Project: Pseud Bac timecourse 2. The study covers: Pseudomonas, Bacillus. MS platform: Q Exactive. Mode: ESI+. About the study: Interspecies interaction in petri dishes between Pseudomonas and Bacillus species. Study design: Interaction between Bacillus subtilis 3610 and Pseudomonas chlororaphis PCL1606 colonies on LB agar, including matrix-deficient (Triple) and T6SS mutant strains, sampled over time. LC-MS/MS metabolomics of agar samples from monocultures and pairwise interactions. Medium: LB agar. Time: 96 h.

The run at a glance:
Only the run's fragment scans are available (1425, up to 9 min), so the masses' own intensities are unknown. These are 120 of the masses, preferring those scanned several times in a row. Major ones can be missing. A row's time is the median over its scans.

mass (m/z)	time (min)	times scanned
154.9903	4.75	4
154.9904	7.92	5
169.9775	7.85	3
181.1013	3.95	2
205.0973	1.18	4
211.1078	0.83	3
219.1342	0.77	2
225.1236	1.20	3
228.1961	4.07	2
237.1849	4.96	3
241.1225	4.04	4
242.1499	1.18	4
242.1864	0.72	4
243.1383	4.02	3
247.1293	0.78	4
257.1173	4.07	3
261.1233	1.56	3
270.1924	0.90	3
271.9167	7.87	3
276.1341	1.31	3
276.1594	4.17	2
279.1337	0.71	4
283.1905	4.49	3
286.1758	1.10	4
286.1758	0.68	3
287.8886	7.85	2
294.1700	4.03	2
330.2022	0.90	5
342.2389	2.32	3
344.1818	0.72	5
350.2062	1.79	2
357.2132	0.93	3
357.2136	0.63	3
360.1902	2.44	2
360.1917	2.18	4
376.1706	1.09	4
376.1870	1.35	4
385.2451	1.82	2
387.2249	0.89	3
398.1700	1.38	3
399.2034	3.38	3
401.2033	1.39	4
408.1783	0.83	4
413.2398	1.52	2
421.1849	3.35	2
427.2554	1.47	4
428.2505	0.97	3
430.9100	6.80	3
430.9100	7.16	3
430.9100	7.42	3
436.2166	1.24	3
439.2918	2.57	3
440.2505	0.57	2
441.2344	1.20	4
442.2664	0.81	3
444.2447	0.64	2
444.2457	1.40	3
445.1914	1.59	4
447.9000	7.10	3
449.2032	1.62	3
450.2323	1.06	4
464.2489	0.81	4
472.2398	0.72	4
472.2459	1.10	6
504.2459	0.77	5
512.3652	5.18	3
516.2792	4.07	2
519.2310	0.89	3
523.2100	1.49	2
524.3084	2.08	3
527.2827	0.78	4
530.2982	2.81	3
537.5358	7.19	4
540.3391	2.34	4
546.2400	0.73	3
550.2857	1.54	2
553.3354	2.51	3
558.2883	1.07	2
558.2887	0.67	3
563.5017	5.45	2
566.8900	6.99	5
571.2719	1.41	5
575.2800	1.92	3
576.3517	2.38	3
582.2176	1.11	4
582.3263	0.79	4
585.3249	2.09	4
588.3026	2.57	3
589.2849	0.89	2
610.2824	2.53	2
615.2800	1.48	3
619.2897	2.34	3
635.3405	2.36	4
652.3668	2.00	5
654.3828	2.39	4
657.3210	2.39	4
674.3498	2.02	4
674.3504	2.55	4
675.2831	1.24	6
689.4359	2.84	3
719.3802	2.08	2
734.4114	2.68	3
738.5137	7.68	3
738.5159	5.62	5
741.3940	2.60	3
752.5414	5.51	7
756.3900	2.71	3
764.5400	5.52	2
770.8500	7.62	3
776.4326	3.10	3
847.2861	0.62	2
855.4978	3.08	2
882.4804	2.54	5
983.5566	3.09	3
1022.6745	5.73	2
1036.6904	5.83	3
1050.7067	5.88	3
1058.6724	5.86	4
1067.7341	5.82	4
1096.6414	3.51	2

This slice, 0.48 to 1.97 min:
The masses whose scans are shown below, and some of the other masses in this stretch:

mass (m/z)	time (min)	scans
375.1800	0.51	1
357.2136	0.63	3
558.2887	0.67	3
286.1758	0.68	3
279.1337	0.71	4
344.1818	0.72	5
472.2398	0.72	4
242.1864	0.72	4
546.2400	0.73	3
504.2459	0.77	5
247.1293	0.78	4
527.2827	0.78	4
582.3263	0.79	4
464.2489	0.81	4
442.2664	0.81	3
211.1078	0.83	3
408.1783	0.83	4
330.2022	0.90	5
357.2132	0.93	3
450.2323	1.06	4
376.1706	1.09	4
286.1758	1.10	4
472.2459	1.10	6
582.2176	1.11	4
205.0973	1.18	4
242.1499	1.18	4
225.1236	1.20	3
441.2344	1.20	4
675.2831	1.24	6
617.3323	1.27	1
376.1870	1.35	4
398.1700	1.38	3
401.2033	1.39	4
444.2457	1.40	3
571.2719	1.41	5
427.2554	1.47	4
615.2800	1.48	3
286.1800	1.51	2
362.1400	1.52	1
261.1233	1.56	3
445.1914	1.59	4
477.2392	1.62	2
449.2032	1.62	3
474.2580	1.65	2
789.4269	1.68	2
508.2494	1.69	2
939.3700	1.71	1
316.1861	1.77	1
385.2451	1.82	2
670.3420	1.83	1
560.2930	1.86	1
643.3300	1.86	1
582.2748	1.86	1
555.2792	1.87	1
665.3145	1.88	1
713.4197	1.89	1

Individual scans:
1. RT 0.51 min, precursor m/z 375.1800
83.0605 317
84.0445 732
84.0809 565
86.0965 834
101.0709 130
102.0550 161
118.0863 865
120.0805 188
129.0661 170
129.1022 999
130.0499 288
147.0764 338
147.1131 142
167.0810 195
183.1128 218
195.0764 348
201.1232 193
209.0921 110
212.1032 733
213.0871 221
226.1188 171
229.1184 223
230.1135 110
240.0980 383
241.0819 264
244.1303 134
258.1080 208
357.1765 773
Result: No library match. No confident formula. By mass alone: 147.1131 C6H15N2O2+, 147.0764 C5H11N2O3+, 130.0499 C5H8NO3+, 129.1022 C6H13N2O+, 129.0661 C5H9N2O2+, 120.0805 C8H10N+, 118.0863 C5H12NO2+, 102.0550 C4H8NO2+, 101.0709 C4H9N2O+, 86.0965 C5H12N+, 84.0809 C5H10N+, 84.0445 C4H6NO+, 83.0605 C4H7N2+. Often a marker: 120.0805 (phenylalanine immonium), 86.0965 (leucine or isoleucine immonium), 84.0809 (lysine or pipecolate immonium); isomers are possible.

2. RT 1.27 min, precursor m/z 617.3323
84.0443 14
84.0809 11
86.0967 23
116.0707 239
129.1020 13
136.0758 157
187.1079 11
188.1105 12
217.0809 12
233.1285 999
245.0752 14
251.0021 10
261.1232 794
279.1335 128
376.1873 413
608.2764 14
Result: Best ion formula, uncertain: C30H45N6O8+. Confidence 0.58.
Fragment ions:
116.0707: C5H10NO2+
136.0758: C8H10NO+
233.1285: C13H17N2O2+
261.1232: C14H17N2O3+
279.1335: C14H19N2O4+
376.1873: C19H26N3O5+

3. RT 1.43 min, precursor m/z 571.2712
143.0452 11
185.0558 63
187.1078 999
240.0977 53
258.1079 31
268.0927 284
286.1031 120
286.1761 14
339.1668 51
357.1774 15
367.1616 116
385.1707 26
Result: C24H39N6O10+; most likely C24H38N6O10 as [M+H]+. No structure assigned. Confidence 0.83.
Fragment ions:
185.0558: C7H9N2O4+
187.1078: C8H15N2O3+
240.0977: C10H14N3O4+
268.0927: C11H14N3O5+
286.1031: C11H16N3O6+
339.1668: C15H23N4O5+

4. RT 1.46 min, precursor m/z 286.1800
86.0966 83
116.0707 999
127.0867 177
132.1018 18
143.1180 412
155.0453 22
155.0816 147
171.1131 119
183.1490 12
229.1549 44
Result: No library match. No confident formula. By mass alone: 116.0707 C5H10NO2+, 86.0966 C5H12N+.

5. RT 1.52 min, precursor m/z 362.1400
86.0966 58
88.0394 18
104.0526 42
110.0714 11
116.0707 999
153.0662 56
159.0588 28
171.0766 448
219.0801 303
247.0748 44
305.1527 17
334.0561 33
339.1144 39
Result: [M+H]+ of C14H23N3O6S; a weak lead is Asp-Met-Pro, CSCCC(NC(=O)C(N)CC(=O)O)C(=O)N1CCCC1C(=O)O or something close to it. Confidence 0.53.
Fragment ions:
86.0966: C5H12N+
104.0526: C4H10NS+
116.0707: C5H10NO2+
153.0662: C7H9N2O2+
171.0766: C7H11N2O3+
219.0801: C8H15N2O3S+
247.0748: C9H15N2O4S+
Possible structures for C14H23N3O6S [M+H]+ (probability):
Asp-Met-Pro, CSCCC(NC(=O)C(N)CC(=O)O)C(=O)N1CCCC1C(=O)O: 0.41
Met-Asp-Pro, CSCCC(N)C(=O)NC(CC(=O)O)C(=O)N1CCCC1C(=O)O: 0.04
other: 0.55

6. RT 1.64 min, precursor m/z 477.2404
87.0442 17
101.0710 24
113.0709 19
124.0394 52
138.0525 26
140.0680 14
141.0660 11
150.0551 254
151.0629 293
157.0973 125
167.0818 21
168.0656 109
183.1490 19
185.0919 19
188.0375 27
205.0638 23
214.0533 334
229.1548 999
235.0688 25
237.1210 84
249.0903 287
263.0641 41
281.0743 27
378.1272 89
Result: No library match. No confident formula. By mass alone: 168.0656 C8H10NO3+, 157.0973 C7H13N2O2+, 124.0394 C6H6NO2+.

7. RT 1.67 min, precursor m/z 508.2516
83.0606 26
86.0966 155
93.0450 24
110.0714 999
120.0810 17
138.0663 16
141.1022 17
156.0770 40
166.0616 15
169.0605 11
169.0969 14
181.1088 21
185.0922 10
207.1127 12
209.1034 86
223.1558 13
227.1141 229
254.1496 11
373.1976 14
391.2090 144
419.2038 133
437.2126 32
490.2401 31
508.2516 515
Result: C22H34N7O7+; most likely C22H33N7O7 as [M+H]+. No structure assigned. Confidence 0.90. Likely class: Polypeptides. A better scan would help confirm this.
Fragment ions:
86.0966: C5H12N+
110.0714: C5H8N3+
156.0770: C6H10N3O2+
209.1034: C9H13N4O2+
227.1141: C9H15N4O3+
391.2090: C18H27N6O4+
419.2038: C19H27N6O5+
508.2516: C22H34N7O7+ (precursor)
Possible structures for C22H33N7O7 [M+H]+ (probability):
CCC(C)C(NC(=O)CNC(=O)C1CCC(=O)N1)C(=O)NC(Cc1cnc[nH]1)C(=O)NC(C)C(=O)O (in silico): 0.17
other: 0.83

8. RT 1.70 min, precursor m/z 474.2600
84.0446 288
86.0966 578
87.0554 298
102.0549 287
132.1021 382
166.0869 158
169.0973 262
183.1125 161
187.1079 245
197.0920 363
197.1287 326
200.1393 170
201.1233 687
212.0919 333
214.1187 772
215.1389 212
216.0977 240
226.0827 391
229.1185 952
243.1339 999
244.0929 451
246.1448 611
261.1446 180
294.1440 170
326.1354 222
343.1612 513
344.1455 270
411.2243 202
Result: Best ion formula, uncertain: C25H36N3O6+. The call may need more than this one scan. Confidence 0.62.
Fragment ions:
84.0446: C4H6NO+
86.0966: C5H12N+
87.0554: C3H7N2O+
102.0549: C4H8NO2+
132.1021: C6H14NO2+
166.0869: C9H12NO2+
169.0973: C8H13N2O2+
183.1125: C9H15N2O2+
187.1079: C8H15N2O3+
197.0920: C9H13N2O3+
197.1287: C10H17N2O2+
200.1393: C9H18N3O2+
201.1233: C9H17N2O3+
212.0919: C10H14NO4+
214.1187: C9H16N3O3+
215.1389: C10H19N2O3+
216.0977: C8H14N3O4+
226.0827: C9H12N3O4+
229.1185: C10H17N2O4+
243.1339: C11H19N2O4+
244.0929: C9H14N3O5+
246.1448: C10H20N3O4+
261.1446: C11H21N2O5+
294.1440: C14H20N3O4+
326.1354: C14H20N3O6+

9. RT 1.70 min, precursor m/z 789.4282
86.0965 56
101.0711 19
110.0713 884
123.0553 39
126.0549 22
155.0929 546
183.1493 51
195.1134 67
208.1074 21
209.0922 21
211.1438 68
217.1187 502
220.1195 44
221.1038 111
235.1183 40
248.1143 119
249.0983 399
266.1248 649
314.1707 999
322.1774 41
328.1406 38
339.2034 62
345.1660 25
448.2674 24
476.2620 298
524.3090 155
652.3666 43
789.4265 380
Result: Best ion formula, uncertain: C36H57N10O10+. Confidence 0.68.
Fragment ions:
86.0965: C5H12N+
110.0713: C5H8N3+
155.0929: C6H11N4O+
183.1493: C10H19N2O+
195.1134: C10H15N2O2+
211.1438: C11H19N2O2+
217.1187: C9H17N2O4+
220.1195: C10H14N5O+
221.1038: C10H13N4O2+
248.1143: C11H14N5O2+
249.0983: C11H13N4O3+
266.1248: C11H16N5O3+
314.1707: C14H24N3O5+
652.3666: C30H50N7O9+
789.4265: C36H57N10O10+ (precursor)
Possible structures for C36H56N10O10 [M+H]+ (probability):
CC(C)CC(NC(=O)C1CCCN1C(=O)C(CCC(N)=O)NC(=O)C(N)Cc1cnc[nH]1)C(=O)N1CCCC1C(=O)N1CCCC1C(=O)NC(C(=O)O)C(C)O (in silico): 0.08
CCC(C)C(NC(=O)C1CCCN1C(=O)C(CCC(N)=O)NC(=O)C(N)Cc1cnc[nH]1)C(=O)N1CCCC1C(=O)N1CCCC1C(=O)NC(C(=O)O)C(C)O (in silico): 0.03
other: 0.89

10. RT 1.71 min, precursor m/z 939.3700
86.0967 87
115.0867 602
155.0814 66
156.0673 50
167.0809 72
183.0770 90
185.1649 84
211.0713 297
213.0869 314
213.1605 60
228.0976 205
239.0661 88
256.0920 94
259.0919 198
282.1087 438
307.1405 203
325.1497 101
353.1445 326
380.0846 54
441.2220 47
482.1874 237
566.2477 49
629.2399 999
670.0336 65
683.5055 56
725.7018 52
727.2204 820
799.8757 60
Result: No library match. No confident formula. By mass alone: 155.0814 C7H11N2O2+, 115.0867 C5H11N2O+, 86.0967 C5H12N+.

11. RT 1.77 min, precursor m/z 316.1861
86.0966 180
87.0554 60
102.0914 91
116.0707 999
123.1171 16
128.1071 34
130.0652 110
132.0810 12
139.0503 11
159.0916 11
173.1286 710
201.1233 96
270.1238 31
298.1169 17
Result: C14H26N3O5+; most likely C14H25N3O5 as [M+H]+. No structure assigned. Confidence 0.98. Likely class: Carboxylic acids and derivatives.
Fragment ions:
86.0966: C5H12N+
87.0554: C3H7N2O+
102.0914: C5H12NO+
116.0707: C5H10NO2+
130.0652: C9H8N+
173.1286: C8H17N2O2+
201.1233: C9H17N2O3+
Possible structures for C14H25N3O5 [M+H]+ (probability):
Ser-Ile-Pro, CCC(C)C(NC(=O)C(N)CO)C(=O)N1CCCC1C(=O)O: 0.22
Ser-Leu-Pro, CC(C)CC(NC(=O)C(N)CO)C(=O)N1CCCC1C(=O)O: 0.17
other: 0.61

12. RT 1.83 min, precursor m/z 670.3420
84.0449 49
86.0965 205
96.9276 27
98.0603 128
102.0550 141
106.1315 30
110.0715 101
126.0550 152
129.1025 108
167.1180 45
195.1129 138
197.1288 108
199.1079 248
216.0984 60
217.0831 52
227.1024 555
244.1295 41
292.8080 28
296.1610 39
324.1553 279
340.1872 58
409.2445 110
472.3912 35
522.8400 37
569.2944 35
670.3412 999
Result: C29H48N7O11+; most likely C29H47N7O11 as [M+H]+. No structure assigned. Confidence 0.93.
Fragment ions:
84.0449: C4H6NO+
86.0965: C5H12N+
98.0603: C5H8NO+
102.0550: C4H8NO2+
110.0715: C5H8N3+
126.0550: C6H8NO2+
129.1025: C6H13N2O+
167.1180: C9H15N2O+
195.1129: C10H15N2O2+
197.1288: C10H17N2O2+
199.1079: C9H15N2O3+
217.0831: C9H9N6O+
227.1024: C10H15N2O4+
244.1295: C10H18N3O4+
324.1553: C15H22N3O5+
569.2944: C25H41N6O9+
670.3412: C29H48N7O11+ (precursor)

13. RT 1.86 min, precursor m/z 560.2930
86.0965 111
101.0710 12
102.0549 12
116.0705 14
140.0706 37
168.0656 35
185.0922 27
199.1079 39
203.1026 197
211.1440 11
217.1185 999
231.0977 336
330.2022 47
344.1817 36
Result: C24H42N5O10+; most likely C24H41N5O10 as [M+H]+. No structure assigned. Confidence 0.99. Likely class: Polypeptides.
Fragment ions:
86.0965: C5H12N+
203.1026: C8H15N2O4+
217.1185: C9H17N2O4+
231.0977: C9H15N2O5+
330.2022: C15H28N3O5+
Possible structures for C24H41N5O10 [M+H]+ (probability):
CCC(C)C(NC(=O)C(CCC(=O)O)NC(=O)C(N)C(C)O)C(=O)N1CCCC1C(=O)NC(C(=O)O)C(C)O (in silico): 0.12
CC(C)CC(NC(=O)C(CCC(=O)O)NC(=O)C(N)C(C)O)C(=O)N1CCCC1C(=O)NC(C(=O)O)C(C)O (in silico): 0.07
other: 0.81

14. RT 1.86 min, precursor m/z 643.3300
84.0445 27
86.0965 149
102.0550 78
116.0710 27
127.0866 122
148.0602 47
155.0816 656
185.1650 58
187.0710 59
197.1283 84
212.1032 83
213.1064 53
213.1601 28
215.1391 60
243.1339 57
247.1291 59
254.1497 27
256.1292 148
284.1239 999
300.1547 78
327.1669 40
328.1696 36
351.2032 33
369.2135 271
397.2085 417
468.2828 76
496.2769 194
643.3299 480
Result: C28H47N6O11+; most likely C28H46N6O11 as [M+H]+. No structure assigned. Confidence 0.99.
Fragment ions:
86.0965: C5H12N+
102.0550: C4H8NO2+
127.0866: C6H11N2O+
148.0602: C5H10NO4+
155.0816: C7H11N2O2+
185.1650: C10H21N2O+
187.0710: C7H11N2O4+
197.1283: C10H17N2O2+
212.1032: C9H14N3O3+
215.1391: C10H19N2O3+
243.1339: C11H19N2O4+
247.1291: C10H19N2O5+
256.1292: C11H18N3O4+
284.1239: C12H18N3O5+
300.1547: C13H22N3O5+
327.1669: C14H23N4O5+
468.2828: C22H38N5O6+
643.3299: C28H47N6O11+ (precursor)

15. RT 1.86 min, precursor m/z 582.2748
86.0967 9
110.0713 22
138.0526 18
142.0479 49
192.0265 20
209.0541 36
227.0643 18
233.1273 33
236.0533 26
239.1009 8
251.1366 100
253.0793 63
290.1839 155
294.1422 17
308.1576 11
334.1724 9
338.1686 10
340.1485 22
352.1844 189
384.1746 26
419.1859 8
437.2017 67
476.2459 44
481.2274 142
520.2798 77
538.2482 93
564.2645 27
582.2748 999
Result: Elutes with scan 13, and the two masses fit one molecule, C24H41N5O10, as [M+H]+ there and [M+Na]+ here. So this ion is probably C24H41N5NaO10+.
Fragment ions:
86.0967: C5H12N+
110.0713: C5H8N3+
138.0526: C5H9NNaO2+
142.0479: C4H9NNaO3+
192.0265: C7H7NNaO4+
209.0541: C7H10N2NaO4+
227.0643: C7H12N2NaO5+
233.1273: C11H15N5O+•
236.0533: C9H11NNaO5+
239.1009: C9H16N2NaO4+
251.1366: C11H20N2NaO3+
253.0793: C9H14N2NaO5+
290.1839: C14H25N3NaO2+
334.1724: C12H24N5O6+
340.1485: C13H23N3NaO6+
352.1844: C15H27N3NaO5+
384.1746: C15H27N3NaO7+
476.2459: C20H39NNaO10+
481.2274: C20H34N4NaO8+
538.2482: C22H37N5NaO9+
564.2645: C24H39N5NaO9+
582.2748: C24H41N5NaO10+ (precursor)

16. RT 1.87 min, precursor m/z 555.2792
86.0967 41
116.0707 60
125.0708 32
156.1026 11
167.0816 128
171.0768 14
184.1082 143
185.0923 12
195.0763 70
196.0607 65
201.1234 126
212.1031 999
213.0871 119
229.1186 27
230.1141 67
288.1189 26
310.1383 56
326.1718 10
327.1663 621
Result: C24H39N6O9+; most likely C24H38N6O9 as [M+H]+. No structure assigned. Confidence 0.99. Likely class: Polypeptides.
Fragment ions:
86.0967: C5H12N+
116.0707: C5H10NO2+
167.0816: C8H11N2O2+
184.1082: C8H14N3O2+
195.0763: C9H11N2O3+
196.0607: C9H10NO4+
201.1234: C9H17N2O3+
212.1031: C9H14N3O3+
213.0871: C9H13N2O4+
230.1141: C9H16N3O4+
Possible structures for C24H38N6O9 [M+H]+ (probability):
CCC(C)C(NC(=O)C(N)CC(=O)O)C(=O)N1CCCC1C(=O)NC(CC(N)=O)C(=O)N1CCCC1C(=O)O (in silico): 0.07
CC(C)CC(NC(=O)C(N)CC(=O)O)C(=O)N1CCCC1C(=O)NC(CC(N)=O)C(=O)N1CCCC1C(=O)O (in silico): 0.03
other: 0.90

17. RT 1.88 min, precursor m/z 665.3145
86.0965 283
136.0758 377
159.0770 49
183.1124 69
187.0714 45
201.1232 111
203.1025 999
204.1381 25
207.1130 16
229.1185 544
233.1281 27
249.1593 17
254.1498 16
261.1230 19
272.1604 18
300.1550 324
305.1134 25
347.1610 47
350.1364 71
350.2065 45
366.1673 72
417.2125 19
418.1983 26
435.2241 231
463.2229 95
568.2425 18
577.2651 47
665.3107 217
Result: Comes out with scan 14, and the two masses fit one molecule, C28H46N6O11, as [M+H]+ there and [M+Na]+ here. Going by this scan only: C30H45N6O11+; most likely C30H44N6O11 as [M+H]+. No structure assigned. Confidence 0.99.
Fragment ions:
86.0965: C5H12N+
136.0758: C8H10NO+
159.0770: C6H11N2O3+
183.1124: C9H15N2O2+
187.0714: C7H11N2O4+
201.1232: C9H17N2O3+
203.1025: C8H15N2O4+
229.1185: C10H17N2O4+
300.1550: C13H22N3O5+
463.2229: C27H31N2O5+
665.3107: C30H45N6O11+ (precursor)
Possible structures for C30H44N6O11 [M+H]+ (probability):
CC(C)CC(N)C(=O)NC(CC(=O)O)C(=O)NC(C)C(=O)NC(Cc1ccc(O)cc1)C(=O)N1CCCC1C(=O)NC(CO)C(=O)O (in silico): 0.17
other: 0.83

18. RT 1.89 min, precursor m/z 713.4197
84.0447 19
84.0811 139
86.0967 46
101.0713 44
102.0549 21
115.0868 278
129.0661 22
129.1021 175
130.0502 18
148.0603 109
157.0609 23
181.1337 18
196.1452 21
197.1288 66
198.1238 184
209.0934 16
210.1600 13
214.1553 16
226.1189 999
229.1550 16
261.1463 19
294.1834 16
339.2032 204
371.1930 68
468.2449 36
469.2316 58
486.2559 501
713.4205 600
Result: C32H57N8O10+; most likely C32H56N8O10 as [M+H]+. No structure assigned. Confidence 0.99. Likely class: Carboxylic acids and derivatives.
Fragment ions:
84.0811: C5H10N+
86.0967: C5H12N+
101.0713: C4H9N2O+
115.0868: C5H11N2O+
129.1021: C6H13N2O+
148.0603: C5H10NO4+
197.1288: C10H17N2O2+
198.1238: C9H16N3O2+
226.1189: C10H16N3O3+
486.2559: C21H36N5O8+
713.4205: C32H57N8O10+ (precursor)

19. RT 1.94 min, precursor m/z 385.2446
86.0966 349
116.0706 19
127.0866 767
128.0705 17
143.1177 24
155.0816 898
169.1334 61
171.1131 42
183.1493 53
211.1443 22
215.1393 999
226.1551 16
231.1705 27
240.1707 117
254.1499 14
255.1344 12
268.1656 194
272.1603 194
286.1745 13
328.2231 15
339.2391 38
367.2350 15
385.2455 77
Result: Composition C18H33N4O5+; not identified further. Confidence 1.00. Likely class: Polypeptides.
Fragment ions:
86.0966: C5H12N+
127.0866: C6H11N2O+
155.0816: C7H11N2O2+
169.1334: C9H17N2O+
171.1131: C8H15N2O2+
183.1493: C10H19N2O+
215.1393: C10H19N2O3+
240.1707: C12H22N3O2+
268.1656: C13H22N3O3+
272.1603: C12H22N3O4+
385.2455: C18H33N4O5+ (precursor)

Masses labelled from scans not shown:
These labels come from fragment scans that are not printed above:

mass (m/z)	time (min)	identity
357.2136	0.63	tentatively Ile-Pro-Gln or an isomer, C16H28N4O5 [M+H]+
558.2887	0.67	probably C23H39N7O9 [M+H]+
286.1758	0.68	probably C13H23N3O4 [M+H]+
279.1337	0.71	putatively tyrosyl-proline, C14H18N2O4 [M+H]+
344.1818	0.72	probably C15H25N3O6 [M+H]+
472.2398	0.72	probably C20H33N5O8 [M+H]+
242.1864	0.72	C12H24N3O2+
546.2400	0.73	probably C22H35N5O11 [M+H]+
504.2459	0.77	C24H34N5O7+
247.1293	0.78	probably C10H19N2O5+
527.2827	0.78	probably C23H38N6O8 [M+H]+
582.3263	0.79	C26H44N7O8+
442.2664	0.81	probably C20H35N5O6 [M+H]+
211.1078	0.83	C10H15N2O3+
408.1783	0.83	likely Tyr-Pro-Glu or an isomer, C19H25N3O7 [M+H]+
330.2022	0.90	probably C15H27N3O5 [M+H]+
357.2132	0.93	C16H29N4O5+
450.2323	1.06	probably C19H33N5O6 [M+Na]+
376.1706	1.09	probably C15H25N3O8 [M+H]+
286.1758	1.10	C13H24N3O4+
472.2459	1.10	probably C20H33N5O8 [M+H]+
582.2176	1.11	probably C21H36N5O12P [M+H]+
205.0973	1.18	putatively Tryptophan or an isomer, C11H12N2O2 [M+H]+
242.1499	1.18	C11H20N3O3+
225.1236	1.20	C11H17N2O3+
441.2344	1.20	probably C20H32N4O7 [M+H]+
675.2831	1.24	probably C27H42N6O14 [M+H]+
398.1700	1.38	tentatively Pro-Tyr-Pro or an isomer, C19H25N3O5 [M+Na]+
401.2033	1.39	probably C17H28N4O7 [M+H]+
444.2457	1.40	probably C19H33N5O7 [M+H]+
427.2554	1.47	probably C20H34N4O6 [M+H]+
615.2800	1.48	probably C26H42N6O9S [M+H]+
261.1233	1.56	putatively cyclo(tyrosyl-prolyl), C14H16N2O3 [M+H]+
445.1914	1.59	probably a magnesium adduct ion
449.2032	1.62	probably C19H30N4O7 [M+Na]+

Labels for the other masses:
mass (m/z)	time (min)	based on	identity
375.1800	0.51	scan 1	unknown
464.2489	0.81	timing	probably [M+Na]+ of the molecule that gives 442.2664 (C20H35N5O6)
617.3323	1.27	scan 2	tentatively C30H45N6O8+
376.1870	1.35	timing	probably [M+H]+ of the molecule that gives 398.1700 (tentatively Pro-Tyr-Pro or an isomer)
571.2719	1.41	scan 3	probably C24H38N6O10 [M+H]+
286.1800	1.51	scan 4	unknown
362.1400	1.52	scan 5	tentatively Asp-Met-Pro or an isomer, C14H23N3O6S [M+H]+
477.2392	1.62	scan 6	unknown
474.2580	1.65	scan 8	tentatively C25H36N3O6+
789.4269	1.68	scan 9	tentatively C36H57N10O10+
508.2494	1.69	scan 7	probably C22H33N7O7 [M+H]+
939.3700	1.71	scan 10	unknown
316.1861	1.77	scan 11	probably C14H25N3O5 [M+H]+
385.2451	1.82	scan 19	C18H33N4O5+
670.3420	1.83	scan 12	probably C29H47N7O11 [M+H]+
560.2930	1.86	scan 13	probably C24H41N5O10 [M+H]+
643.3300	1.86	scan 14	probably C28H46N6O11 [M+H]+
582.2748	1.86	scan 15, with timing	probably [M+Na]+ of the molecule that gives 560.2930 (C24H41N5O10)
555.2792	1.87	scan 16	probably C24H38N6O9 [M+H]+
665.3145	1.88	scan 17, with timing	probably C30H44N6O11 [M+H]+, though it may just be [M+Na]+ of the molecule that gives 643.3300 (C28H46N6O11)
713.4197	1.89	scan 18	probably C32H56N8O10 [M+H]+

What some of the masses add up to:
- At 0.81 min, 2 masses probably come from one molecule, C20H35N5O6: 442.2664 [M+H]+ and 464.2489 [M+Na]+.
- At 1.38 min, 2 masses probably come from one molecule, tentatively Pro-Tyr-Pro or an isomer (C19H25N3O5): 398.1700 [M+Na]+ and 376.1870 [M+H]+.
- At 1.86 min, 2 masses probably come from one molecule, C24H41N5O10: 560.2930 [M+H]+ and 582.2748 [M+Na]+.